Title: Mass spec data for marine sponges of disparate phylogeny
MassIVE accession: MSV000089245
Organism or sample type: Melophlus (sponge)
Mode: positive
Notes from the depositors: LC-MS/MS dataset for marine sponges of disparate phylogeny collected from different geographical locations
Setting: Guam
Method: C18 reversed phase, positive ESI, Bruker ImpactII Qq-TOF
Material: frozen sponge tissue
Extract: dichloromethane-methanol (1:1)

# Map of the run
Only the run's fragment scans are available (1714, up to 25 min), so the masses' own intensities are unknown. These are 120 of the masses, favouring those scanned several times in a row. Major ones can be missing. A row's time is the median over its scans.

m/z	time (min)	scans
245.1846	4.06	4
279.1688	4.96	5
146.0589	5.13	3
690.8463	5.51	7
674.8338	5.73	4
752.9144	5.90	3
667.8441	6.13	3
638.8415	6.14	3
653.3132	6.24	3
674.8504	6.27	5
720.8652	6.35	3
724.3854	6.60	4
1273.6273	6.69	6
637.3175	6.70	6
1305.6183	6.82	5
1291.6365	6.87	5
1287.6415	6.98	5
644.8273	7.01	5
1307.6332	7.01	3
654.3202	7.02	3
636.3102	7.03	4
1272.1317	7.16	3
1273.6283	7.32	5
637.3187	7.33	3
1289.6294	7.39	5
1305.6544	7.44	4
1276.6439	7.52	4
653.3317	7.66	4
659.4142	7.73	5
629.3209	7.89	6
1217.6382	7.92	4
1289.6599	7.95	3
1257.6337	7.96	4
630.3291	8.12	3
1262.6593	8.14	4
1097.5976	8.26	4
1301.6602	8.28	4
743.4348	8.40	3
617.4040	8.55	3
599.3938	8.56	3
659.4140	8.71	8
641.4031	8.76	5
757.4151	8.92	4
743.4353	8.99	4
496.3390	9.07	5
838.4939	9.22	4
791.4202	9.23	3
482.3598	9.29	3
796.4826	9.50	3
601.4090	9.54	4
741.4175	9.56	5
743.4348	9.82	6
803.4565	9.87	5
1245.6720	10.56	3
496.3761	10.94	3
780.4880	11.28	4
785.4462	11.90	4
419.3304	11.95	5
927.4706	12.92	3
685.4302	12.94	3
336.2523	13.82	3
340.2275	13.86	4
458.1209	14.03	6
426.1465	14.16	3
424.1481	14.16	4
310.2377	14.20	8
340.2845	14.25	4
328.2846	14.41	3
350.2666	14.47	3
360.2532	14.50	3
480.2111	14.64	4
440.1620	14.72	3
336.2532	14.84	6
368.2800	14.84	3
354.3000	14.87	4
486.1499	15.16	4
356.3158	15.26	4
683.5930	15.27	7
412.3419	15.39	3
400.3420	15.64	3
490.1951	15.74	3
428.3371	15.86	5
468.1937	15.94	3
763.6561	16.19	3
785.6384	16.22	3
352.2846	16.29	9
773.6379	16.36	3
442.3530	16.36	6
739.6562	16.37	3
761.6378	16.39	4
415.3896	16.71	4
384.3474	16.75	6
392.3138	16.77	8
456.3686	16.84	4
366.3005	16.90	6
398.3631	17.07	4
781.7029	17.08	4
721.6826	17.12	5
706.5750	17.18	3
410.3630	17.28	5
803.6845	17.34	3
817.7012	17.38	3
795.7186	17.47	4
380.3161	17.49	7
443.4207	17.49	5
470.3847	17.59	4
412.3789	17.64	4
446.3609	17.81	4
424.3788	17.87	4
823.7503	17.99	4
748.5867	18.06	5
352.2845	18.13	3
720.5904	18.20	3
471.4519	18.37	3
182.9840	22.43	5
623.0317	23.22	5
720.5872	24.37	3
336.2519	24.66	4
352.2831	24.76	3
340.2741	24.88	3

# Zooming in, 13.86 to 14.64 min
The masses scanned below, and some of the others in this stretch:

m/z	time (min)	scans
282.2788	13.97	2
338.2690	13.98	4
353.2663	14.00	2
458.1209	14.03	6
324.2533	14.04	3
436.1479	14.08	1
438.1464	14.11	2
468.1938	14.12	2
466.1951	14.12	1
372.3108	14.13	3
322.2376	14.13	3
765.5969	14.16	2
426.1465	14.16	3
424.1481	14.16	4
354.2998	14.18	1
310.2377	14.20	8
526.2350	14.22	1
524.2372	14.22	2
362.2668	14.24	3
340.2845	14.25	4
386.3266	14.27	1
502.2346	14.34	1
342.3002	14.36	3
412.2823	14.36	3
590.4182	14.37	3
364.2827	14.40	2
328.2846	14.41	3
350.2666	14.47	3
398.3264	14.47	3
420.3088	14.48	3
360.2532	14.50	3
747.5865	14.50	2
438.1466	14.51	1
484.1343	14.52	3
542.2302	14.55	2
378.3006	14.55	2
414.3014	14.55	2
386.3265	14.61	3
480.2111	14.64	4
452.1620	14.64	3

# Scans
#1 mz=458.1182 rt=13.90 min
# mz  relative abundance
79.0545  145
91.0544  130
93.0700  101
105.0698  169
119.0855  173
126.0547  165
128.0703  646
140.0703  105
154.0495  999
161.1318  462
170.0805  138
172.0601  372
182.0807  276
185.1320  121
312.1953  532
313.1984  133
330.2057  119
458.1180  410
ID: Small ions: 161.1318 C12H17+, 119.0855 C9H11+, 105.0698 C8H9+, 93.0700 C7H9+, 91.0544 C7H7+, 79.0545 C6H7+.

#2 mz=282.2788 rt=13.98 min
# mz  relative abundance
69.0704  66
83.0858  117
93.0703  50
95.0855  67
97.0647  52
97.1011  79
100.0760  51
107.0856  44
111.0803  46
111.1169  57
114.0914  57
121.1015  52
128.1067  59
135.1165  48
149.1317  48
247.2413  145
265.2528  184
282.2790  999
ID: Tentatively the lipid FA 18:1 amide (C18H35NO, [M+H]+).
Peak assignments: 69.0704 C5H9+ | 83.0858 C6H11+ (C12H25NO lost) | 93.0703 C7H9+ | 95.0855 C7H11+ (C11H25NO lost) | 97.0647 C6H9O+ (C12H27N lost) | 97.1011 C7H13+ (C11H23NO lost) | 100.0760 C5H10NO+ (C13H26 lost) | 107.0856 C8H11+ | 111.0803 C7H11O+ (C11H25N lost) | 111.1169 C8H15+ (C10H21NO lost) | 114.0914 C6H12NO+ (C12H24 lost) | 121.1015 C9H13+ | 128.1067 C7H14NO+ (C11H22 lost) | 135.1165 C10H15+ | 149.1317 C11H17+ | 247.2413 C18H31+ (H2O + NH3 lost) | 265.2528 C18H33O+ (NH3 lost) | 282.2790 C18H36NO+ (precursor)

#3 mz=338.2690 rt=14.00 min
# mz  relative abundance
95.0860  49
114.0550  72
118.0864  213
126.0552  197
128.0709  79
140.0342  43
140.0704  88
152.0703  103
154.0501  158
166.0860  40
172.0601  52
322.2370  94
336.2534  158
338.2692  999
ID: [M+H]+ of C20H35NO3; probably CCCCCCCCCCCCCC(=O)c1c(O)c(C)n(C)c1O or a near isomer.
Peak assignments: 95.0860 C7H11+ | 114.0550 C5H8NO2+ | 118.0864 C5H12NO2+ | 126.0552 C6H8NO2+ | 128.0709 C6H10NO2+ | 140.0342 C6H6NO3+ (C14H30 lost) | 140.0704 C7H10NO2+ (C13H26O lost) | 152.0703 C8H10NO2+ (C12H26O lost) | 154.0501 C7H8NO3+ (C13H28 lost) | 166.0860 C9H12NO2+ (C11H24O lost) | 322.2370 C19H32NO3+ (CH4 lost) | 338.2692 C20H36NO3+ (precursor)
Ranked candidates for C20H35NO3 [M+H]+: CCCCCCCCCCCCCC(=O)c1c(O)c(C)n(C)c1O: 18% | CC(C)CCCCCCCCCCC(O)=C1C(=O)C(C)N(C)C1=O (in silico): 7% | 3-(1-hydroxypentadecylidene)-1-methylpyrrolidine-2,4-dione, CCCCCCCCCCCCCCC(O)=C1C(=O)CN(C)C1=O: 5% | CCC(C)CCCCCCCCCCC(O)=C1C(=O)CN(C)C1=O: 4% | not listed: 66%

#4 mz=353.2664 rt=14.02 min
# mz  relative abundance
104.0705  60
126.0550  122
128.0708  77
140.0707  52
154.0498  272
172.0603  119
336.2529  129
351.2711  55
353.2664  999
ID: Ion formula C19H38NaO4+; adduct and structure open. This ion alone may not settle the call.

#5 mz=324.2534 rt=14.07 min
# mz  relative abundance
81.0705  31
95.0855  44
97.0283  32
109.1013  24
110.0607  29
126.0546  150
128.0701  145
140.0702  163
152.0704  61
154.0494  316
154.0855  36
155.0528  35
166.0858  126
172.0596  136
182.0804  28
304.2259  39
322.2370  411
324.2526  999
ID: Ion C19H34NO3+, likely [M+H]+ of C19H33NO3; structure open.
Peak assignments: 81.0705 C6H9+ | 95.0855 C7H11+ | 97.0283 C5H5O2+ | 109.1013 C8H13+ | 110.0607 C6H8NO+ | 126.0546 C6H8NO2+ (C13H26O lost) | 128.0701 C6H10NO2+ (C13H24O lost) | 140.0702 C7H10NO2+ (C12H24O lost) | 152.0704 C8H10NO2+ (C11H24O lost) | 154.0494 C7H8NO3+ (C12H26 lost) | 154.0855 C8H12NO2+ (C11H22O lost) | 166.0858 C9H12NO2+ (C10H22O lost) | 182.0804 C9H12NO3+ (C10H22 lost) | 324.2526 C19H34NO3+ (precursor)
Ranked candidates for C19H33NO3 [M+H]+: Melophlin O, CCC(C)CCCCCCCCC(O)=C1C(=O)C(C)N(C)C1=O: 15% | Melophlin N, CC(C)CCCCCCCCCC(O)=C1C(=O)C(C)N(C)C1=O: 12% | Melophlin C, CCCCCCCC(C)CCCC(O)=C1C(=O)C(C)N(C)C1=O: 9% | melophlin B, CCCCCCCCC(C)CCC(O)=C1C(=O)C(C)N(C)C1=O: 6% | not listed: 58%

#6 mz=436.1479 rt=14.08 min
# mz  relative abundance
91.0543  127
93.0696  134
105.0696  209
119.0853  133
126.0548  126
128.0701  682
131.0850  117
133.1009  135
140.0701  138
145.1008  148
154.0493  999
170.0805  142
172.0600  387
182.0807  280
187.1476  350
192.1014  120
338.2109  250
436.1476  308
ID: Formula candidates: C23H22N3O6+, score 0.49. Small ions: 145.1008 C11H13+, 133.1009 C10H13+, 131.0850 C10H11+, 119.0853 C9H11+, 105.0696 C8H9+, 93.0696 C7H9+, 91.0543 C7H7+.

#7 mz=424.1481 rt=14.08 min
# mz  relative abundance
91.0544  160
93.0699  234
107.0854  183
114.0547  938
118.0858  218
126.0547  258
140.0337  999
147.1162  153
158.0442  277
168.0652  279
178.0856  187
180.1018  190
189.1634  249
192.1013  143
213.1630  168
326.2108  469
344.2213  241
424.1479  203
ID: Small ions: 147.1162 C11H15+, 140.0337 C6H6NO3+, 118.0858 C5H12NO2+, 114.0547 C5H8NO2+, 107.0854 C8H11+, 93.0699 C7H9+, 91.0544 C7H7+. Commonly read as 91.0544 (benzyl or tropylium), though other structures fit.

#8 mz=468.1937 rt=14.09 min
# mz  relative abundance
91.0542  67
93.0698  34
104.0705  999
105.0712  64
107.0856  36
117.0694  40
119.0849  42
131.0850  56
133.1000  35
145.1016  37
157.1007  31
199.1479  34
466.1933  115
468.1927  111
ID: Small ions: 131.0850 C10H11+, 104.0705 C4H10NO2+, 91.0542 C7H7+.

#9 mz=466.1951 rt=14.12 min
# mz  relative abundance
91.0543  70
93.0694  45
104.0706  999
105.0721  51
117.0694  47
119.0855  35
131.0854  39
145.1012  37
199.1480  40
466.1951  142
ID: Formula candidates: C25H28N3O6+, score 0.28. Small ions: 104.0706 C4H10NO2+, 91.0543 C7H7+.

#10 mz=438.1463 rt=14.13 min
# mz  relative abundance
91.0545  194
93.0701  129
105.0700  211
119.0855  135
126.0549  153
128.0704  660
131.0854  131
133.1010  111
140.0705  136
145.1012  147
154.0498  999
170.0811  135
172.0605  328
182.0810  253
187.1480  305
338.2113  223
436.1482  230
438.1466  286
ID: Formula candidates: C23H24N3O4S+, score 0.33. Small ions: 145.1012 C11H13+, 133.1010 C10H13+, 131.0854 C10H11+, 119.0855 C9H11+, 105.0700 C8H9+, 93.0701 C7H9+, 91.0545 C7H7+. Commonly read as 91.0545 (benzyl or tropylium), though other structures fit.

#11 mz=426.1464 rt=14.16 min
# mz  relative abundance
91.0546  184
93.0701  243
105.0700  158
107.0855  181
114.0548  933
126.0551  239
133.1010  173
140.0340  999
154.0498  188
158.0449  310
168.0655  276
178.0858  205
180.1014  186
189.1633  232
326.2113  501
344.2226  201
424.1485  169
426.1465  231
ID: Small ions: 140.0340 C6H6NO3+, 133.1010 C10H13+, 114.0548 C5H8NO2+, 107.0855 C8H11+, 105.0700 C8H9+, 93.0701 C7H9+, 91.0546 C7H7+. Commonly read as 91.0546 (benzyl or tropylium), though other structures fit.

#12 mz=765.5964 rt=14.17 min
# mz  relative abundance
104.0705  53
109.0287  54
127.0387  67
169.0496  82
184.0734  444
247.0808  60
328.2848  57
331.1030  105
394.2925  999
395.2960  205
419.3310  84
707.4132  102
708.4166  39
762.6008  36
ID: Small ions: 109.0287 C6H5O2+, 104.0705 C4H10NO2+.

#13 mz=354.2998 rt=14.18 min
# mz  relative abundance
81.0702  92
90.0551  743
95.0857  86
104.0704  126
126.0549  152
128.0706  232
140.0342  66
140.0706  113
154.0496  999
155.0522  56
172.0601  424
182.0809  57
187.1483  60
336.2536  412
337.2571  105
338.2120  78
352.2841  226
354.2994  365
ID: Ion formula C21H40NO3+; adduct and structure open. This ion alone may not settle the call.

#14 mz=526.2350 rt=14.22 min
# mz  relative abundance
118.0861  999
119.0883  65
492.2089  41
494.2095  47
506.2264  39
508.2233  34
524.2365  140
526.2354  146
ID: Formula candidates: C28H36N3O5S+, score 0.19. Small ions: 118.0861 C5H12NO2+.

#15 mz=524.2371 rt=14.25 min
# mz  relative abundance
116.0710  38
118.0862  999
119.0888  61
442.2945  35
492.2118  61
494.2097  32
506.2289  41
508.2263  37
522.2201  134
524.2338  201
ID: Formula candidates: C28H34N3O7+, score 0.38. Small ions: 118.0862 C5H12NO2+.

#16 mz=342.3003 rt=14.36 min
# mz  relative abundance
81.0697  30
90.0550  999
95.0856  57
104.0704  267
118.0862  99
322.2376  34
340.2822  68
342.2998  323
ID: Ion C20H40NO3+, likely [M+H]+ of C20H39NO3; structure open.
Peak assignments: 90.0550 C3H8NO2+ | 95.0856 C7H11+ | 104.0704 C4H10NO2+ | 118.0862 C5H12NO2+ | 342.2998 C20H40NO3+ (precursor)

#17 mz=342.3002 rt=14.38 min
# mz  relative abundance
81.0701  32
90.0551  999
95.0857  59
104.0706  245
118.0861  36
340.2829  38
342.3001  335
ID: Ion C20H40NO3+, likely [M+H]+ of C20H39NO3; structure open.
Peak assignments: 90.0551 C3H8NO2+ | 95.0857 C7H11+ | 104.0706 C4H10NO2+ | 342.3001 C20H40NO3+ (precursor)

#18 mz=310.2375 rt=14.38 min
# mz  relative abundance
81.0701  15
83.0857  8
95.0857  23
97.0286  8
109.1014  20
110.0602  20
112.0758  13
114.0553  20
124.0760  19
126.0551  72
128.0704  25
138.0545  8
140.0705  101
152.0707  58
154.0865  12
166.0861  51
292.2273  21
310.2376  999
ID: [M+H]+ of C18H31NO3; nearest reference CCCCCCCCCCCC(=O)c1c(O)c(C)n(C)c1O, or a close isomer. The spectrum does not place double bonds or branches.
Peak assignments: 81.0701 C6H9+ | 83.0857 C6H11+ | 95.0857 C7H11+ | 97.0286 C5H5O2+ | 109.1014 C8H13+ | 110.0602 C6H8NO+ | 112.0758 C6H10NO+ (C12H22O2 lost) | 124.0760 C7H10NO+ (C11H22O2 lost) | 126.0551 C6H8NO2+ (C12H24O lost) | 128.0704 C6H10NO2+ (C12H22O lost) | 138.0545 C7H8NO2+ (C11H24O lost) | 140.0705 C7H10NO2+ (C11H22O lost) | 152.0707 C8H10NO2+ (C10H22O lost) | 154.0865 C8H12NO2+ (C10H20O lost) | 166.0861 C9H12NO2+ (C9H20O lost) | 292.2273 C18H30NO2+ (H2O lost) | 310.2376 C18H32NO3+ (precursor)

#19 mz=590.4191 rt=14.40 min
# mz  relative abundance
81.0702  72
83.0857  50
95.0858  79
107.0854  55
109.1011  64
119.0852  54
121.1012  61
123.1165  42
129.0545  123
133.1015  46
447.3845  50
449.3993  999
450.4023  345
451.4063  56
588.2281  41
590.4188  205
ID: Ion C31H61NO7P+, likely [M+H]+ of C31H60NO7P; structure open. Class: Glycerophospholipids.
Peak assignments: 81.0702 C6H9+ | 83.0857 C6H11+ | 95.0858 C7H11+ | 107.0854 C8H11+ | 109.1011 C8H13+ | 119.0852 C9H11+ | 121.1012 C9H13+ | 123.1165 C9H15+ | 129.0545 C6H9O3+ | 133.1015 C10H13+ | 447.3845 C29H51O3+ | 449.3993 C29H53O3+ (C2H8NO4P lost) | 590.4188 C31H61NO7P+ (precursor)

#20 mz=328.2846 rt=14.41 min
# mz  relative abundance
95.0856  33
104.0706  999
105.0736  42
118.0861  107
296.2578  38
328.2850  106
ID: Ion C19H38NO3+, likely [M+H]+ of C19H37NO3; structure open.
Peak assignments: 104.0706 C4H10NO2+ | 118.0861 C5H12NO2+ | 328.2850 C19H38NO3+ (precursor)

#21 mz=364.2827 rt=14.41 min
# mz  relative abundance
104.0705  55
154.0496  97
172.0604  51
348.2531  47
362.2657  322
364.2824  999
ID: Ion formula probably C20H39NNaO3+. This ion alone may not settle the call.

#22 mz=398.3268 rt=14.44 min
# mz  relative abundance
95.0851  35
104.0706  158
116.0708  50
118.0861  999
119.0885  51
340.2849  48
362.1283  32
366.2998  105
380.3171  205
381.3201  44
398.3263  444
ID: Ion formula C23H44NO4+; adduct and structure open.
Peak assignments: 104.0706 C4H10NO2+ | 116.0708 C5H10NO2+ | 118.0861 C5H12NO2+ | 340.2849 C20H38NO3+ (C3H6O lost) | 366.2998 C22H40NO3+ (CH4O lost) | 380.3171 C23H42NO3+ (H2O lost) | 398.3263 C23H44NO4+ (precursor)

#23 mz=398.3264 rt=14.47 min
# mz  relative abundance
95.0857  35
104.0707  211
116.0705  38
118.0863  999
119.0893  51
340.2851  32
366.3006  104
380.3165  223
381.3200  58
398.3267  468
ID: Ion formula C23H44NO4+; adduct and structure open. Class: Carboxylic acids and derivatives.
Peak assignments: 104.0707 C4H10NO2+ | 118.0863 C5H12NO2+ | 366.3006 C22H40NO3+ (CH4O lost) | 380.3165 C23H42NO3+ (H2O lost) | 398.3267 C23H44NO4+ (precursor)

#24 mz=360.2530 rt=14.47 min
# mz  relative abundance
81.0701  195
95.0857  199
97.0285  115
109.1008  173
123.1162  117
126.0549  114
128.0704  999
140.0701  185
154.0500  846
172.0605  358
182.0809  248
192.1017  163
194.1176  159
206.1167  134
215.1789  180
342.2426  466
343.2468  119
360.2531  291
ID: Ion C22H34NO3+, likely [M+H]+ of C22H33NO3; structure open.
Peak assignments: 81.0701 C6H9+ | 95.0857 C7H11+ | 97.0285 C5H5O2+ | 109.1008 C8H13+ | 123.1162 C9H15+ | 126.0549 C6H8NO2+ | 128.0704 C6H10NO2+ | 140.0701 C7H10NO2+ | 154.0500 C7H8NO3+ | 182.0809 C9H12NO3+ (C13H22 lost) | 192.1017 C11H14NO2+ (C11H20O lost) | 194.1176 C11H16NO2+ (C11H18O lost) | 206.1167 C12H16NO2+ (C10H18O lost) | 215.1789 C16H23+ (C6H11NO3 lost) | 342.2426 C22H32NO2+ (H2O lost) | 360.2531 C22H34NO3+ (precursor)

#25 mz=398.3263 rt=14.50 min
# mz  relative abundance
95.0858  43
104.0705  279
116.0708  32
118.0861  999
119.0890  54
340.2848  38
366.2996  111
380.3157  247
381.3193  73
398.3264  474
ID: Ion formula C23H44NO4+; adduct and structure open. Class: Carboxylic acids and derivatives.
Peak assignments: 95.0858 C7H11+ | 104.0705 C4H10NO2+ | 118.0861 C5H12NO2+ | 366.2996 C22H40NO3+ (CH4O lost) | 380.3157 C23H42NO3+ (H2O lost) | 398.3264 C23H44NO4+ (precursor)

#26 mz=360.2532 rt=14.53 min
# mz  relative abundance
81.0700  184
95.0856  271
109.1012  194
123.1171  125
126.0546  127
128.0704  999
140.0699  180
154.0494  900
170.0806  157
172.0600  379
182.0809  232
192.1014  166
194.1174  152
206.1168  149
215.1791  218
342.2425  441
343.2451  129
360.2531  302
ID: Ion C22H34NO3+, likely [M+H]+ of C22H33NO3; structure open.
Peak assignments: 81.0700 C6H9+ | 95.0856 C7H11+ | 109.1012 C8H13+ | 123.1171 C9H15+ | 126.0546 C6H8NO2+ | 128.0704 C6H10NO2+ | 140.0699 C7H10NO2+ | 154.0494 C7H8NO3+ | 170.0806 C8H12NO3+ (C14H22 lost) | 182.0809 C9H12NO3+ (C13H22 lost) | 192.1014 C11H14NO2+ (C11H20O lost) | 194.1174 C11H16NO2+ (C11H18O lost) | 206.1168 C12H16NO2+ (C10H18O lost) | 215.1791 C16H23+ (C6H11NO3 lost) | 342.2425 C22H32NO2+ (H2O lost) | 360.2531 C22H34NO3+ (precursor)

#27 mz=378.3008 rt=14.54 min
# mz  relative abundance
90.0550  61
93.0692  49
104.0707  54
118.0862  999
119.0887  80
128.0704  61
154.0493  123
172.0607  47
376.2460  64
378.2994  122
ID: Ion formula C23H40NO3+; adduct and structure open.
Peak assignments: 90.0550 C3H8NO2+ | 93.0692 C7H9+ | 104.0707 C4H10NO2+ | 118.0862 C5H12NO2+ | 128.0704 C6H10NO2+ | 154.0493 C7H8NO3+ | 378.2994 C23H40NO3+ (precursor)

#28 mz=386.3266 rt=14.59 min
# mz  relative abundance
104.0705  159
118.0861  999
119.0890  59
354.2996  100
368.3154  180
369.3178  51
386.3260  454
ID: Ion formula C22H44NO4+; adduct and structure open.
Peak assignments: 104.0705 C4H10NO2+ | 118.0861 C5H12NO2+ | 354.2996 C21H40NO3+ (CH4O lost) | 368.3154 C22H42NO3+ (H2O lost) | 386.3260 C22H44NO4+ (precursor)

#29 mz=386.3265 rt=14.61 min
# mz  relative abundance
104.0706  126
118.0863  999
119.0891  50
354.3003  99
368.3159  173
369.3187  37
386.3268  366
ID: Ion formula C22H44NO4+; adduct and structure open.
Peak assignments: 104.0706 C4H10NO2+ | 118.0863 C5H12NO2+ | 354.3003 C21H40NO3+ (CH4O lost) | 368.3159 C22H42NO3+ (H2O lost) | 386.3268 C22H44NO4+ (precursor)

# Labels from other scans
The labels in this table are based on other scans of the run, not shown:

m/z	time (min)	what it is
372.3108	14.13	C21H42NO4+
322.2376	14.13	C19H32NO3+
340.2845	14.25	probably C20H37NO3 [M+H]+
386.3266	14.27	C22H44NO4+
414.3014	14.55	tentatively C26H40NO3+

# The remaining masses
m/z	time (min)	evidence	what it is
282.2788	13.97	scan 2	tentatively FA 18:1 amide, C18H35NO [M+H]+, usually a lab contaminant
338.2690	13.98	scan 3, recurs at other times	likely CCCCCCCCCCCCCC(=O)c1c(O)c(C)n(C)c1O or an isomer, C20H35NO3 [M+H]+ (perhaps background, or a peak's tail)
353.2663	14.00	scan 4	probably C19H38NaO4+
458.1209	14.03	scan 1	unassigned
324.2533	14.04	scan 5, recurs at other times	probably C19H33NO3 [M+H]+ (perhaps background, or a peak's tail)
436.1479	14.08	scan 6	unassigned
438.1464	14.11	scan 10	unassigned
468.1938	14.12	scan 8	unassigned
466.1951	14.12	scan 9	unassigned
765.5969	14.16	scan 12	unassigned
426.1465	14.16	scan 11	unassigned
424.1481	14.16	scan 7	unassigned
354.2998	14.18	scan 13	probably C21H40NO3+
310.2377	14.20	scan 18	tentatively CCCCCCCCCCCC(=O)c1c(O)c(C)n(C)c1O or an isomer, C18H31NO3 [M+H]+
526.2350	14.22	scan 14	unassigned
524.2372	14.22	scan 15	unassigned
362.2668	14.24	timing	probably [M+Na]+ of the molecule that gives 340.2845 (C20H37NO3)
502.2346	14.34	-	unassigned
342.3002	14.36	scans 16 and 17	probably C20H39NO3 [M+H]+
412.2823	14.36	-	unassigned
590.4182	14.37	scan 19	probably C31H60NO7P [M+H]+
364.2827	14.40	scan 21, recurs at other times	tentatively C20H39NNaO3+ (perhaps background, or a peak's tail)
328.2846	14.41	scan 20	probably C19H37NO3 [M+H]+
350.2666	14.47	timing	probably [M+Na]+ of the molecule that gives 328.2846 (C19H37NO3)
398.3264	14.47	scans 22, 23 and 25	C23H44NO4+
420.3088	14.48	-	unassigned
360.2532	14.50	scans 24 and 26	probably C22H33NO3 [M+H]+
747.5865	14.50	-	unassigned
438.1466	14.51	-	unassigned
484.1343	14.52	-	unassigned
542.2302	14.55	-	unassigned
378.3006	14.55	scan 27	C23H40NO3+
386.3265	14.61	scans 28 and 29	C22H44NO4+
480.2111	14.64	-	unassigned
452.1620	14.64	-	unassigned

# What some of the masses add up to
- At 14.25 min, 2 masses probably come from one molecule, C20H37NO3: 340.2845 [M+H]+ and 362.2668 [M+Na]+.
- At 14.41 min, 2 masses probably come from one molecule, C19H37NO3: 328.2846 [M+H]+ and 350.2666 [M+Na]+.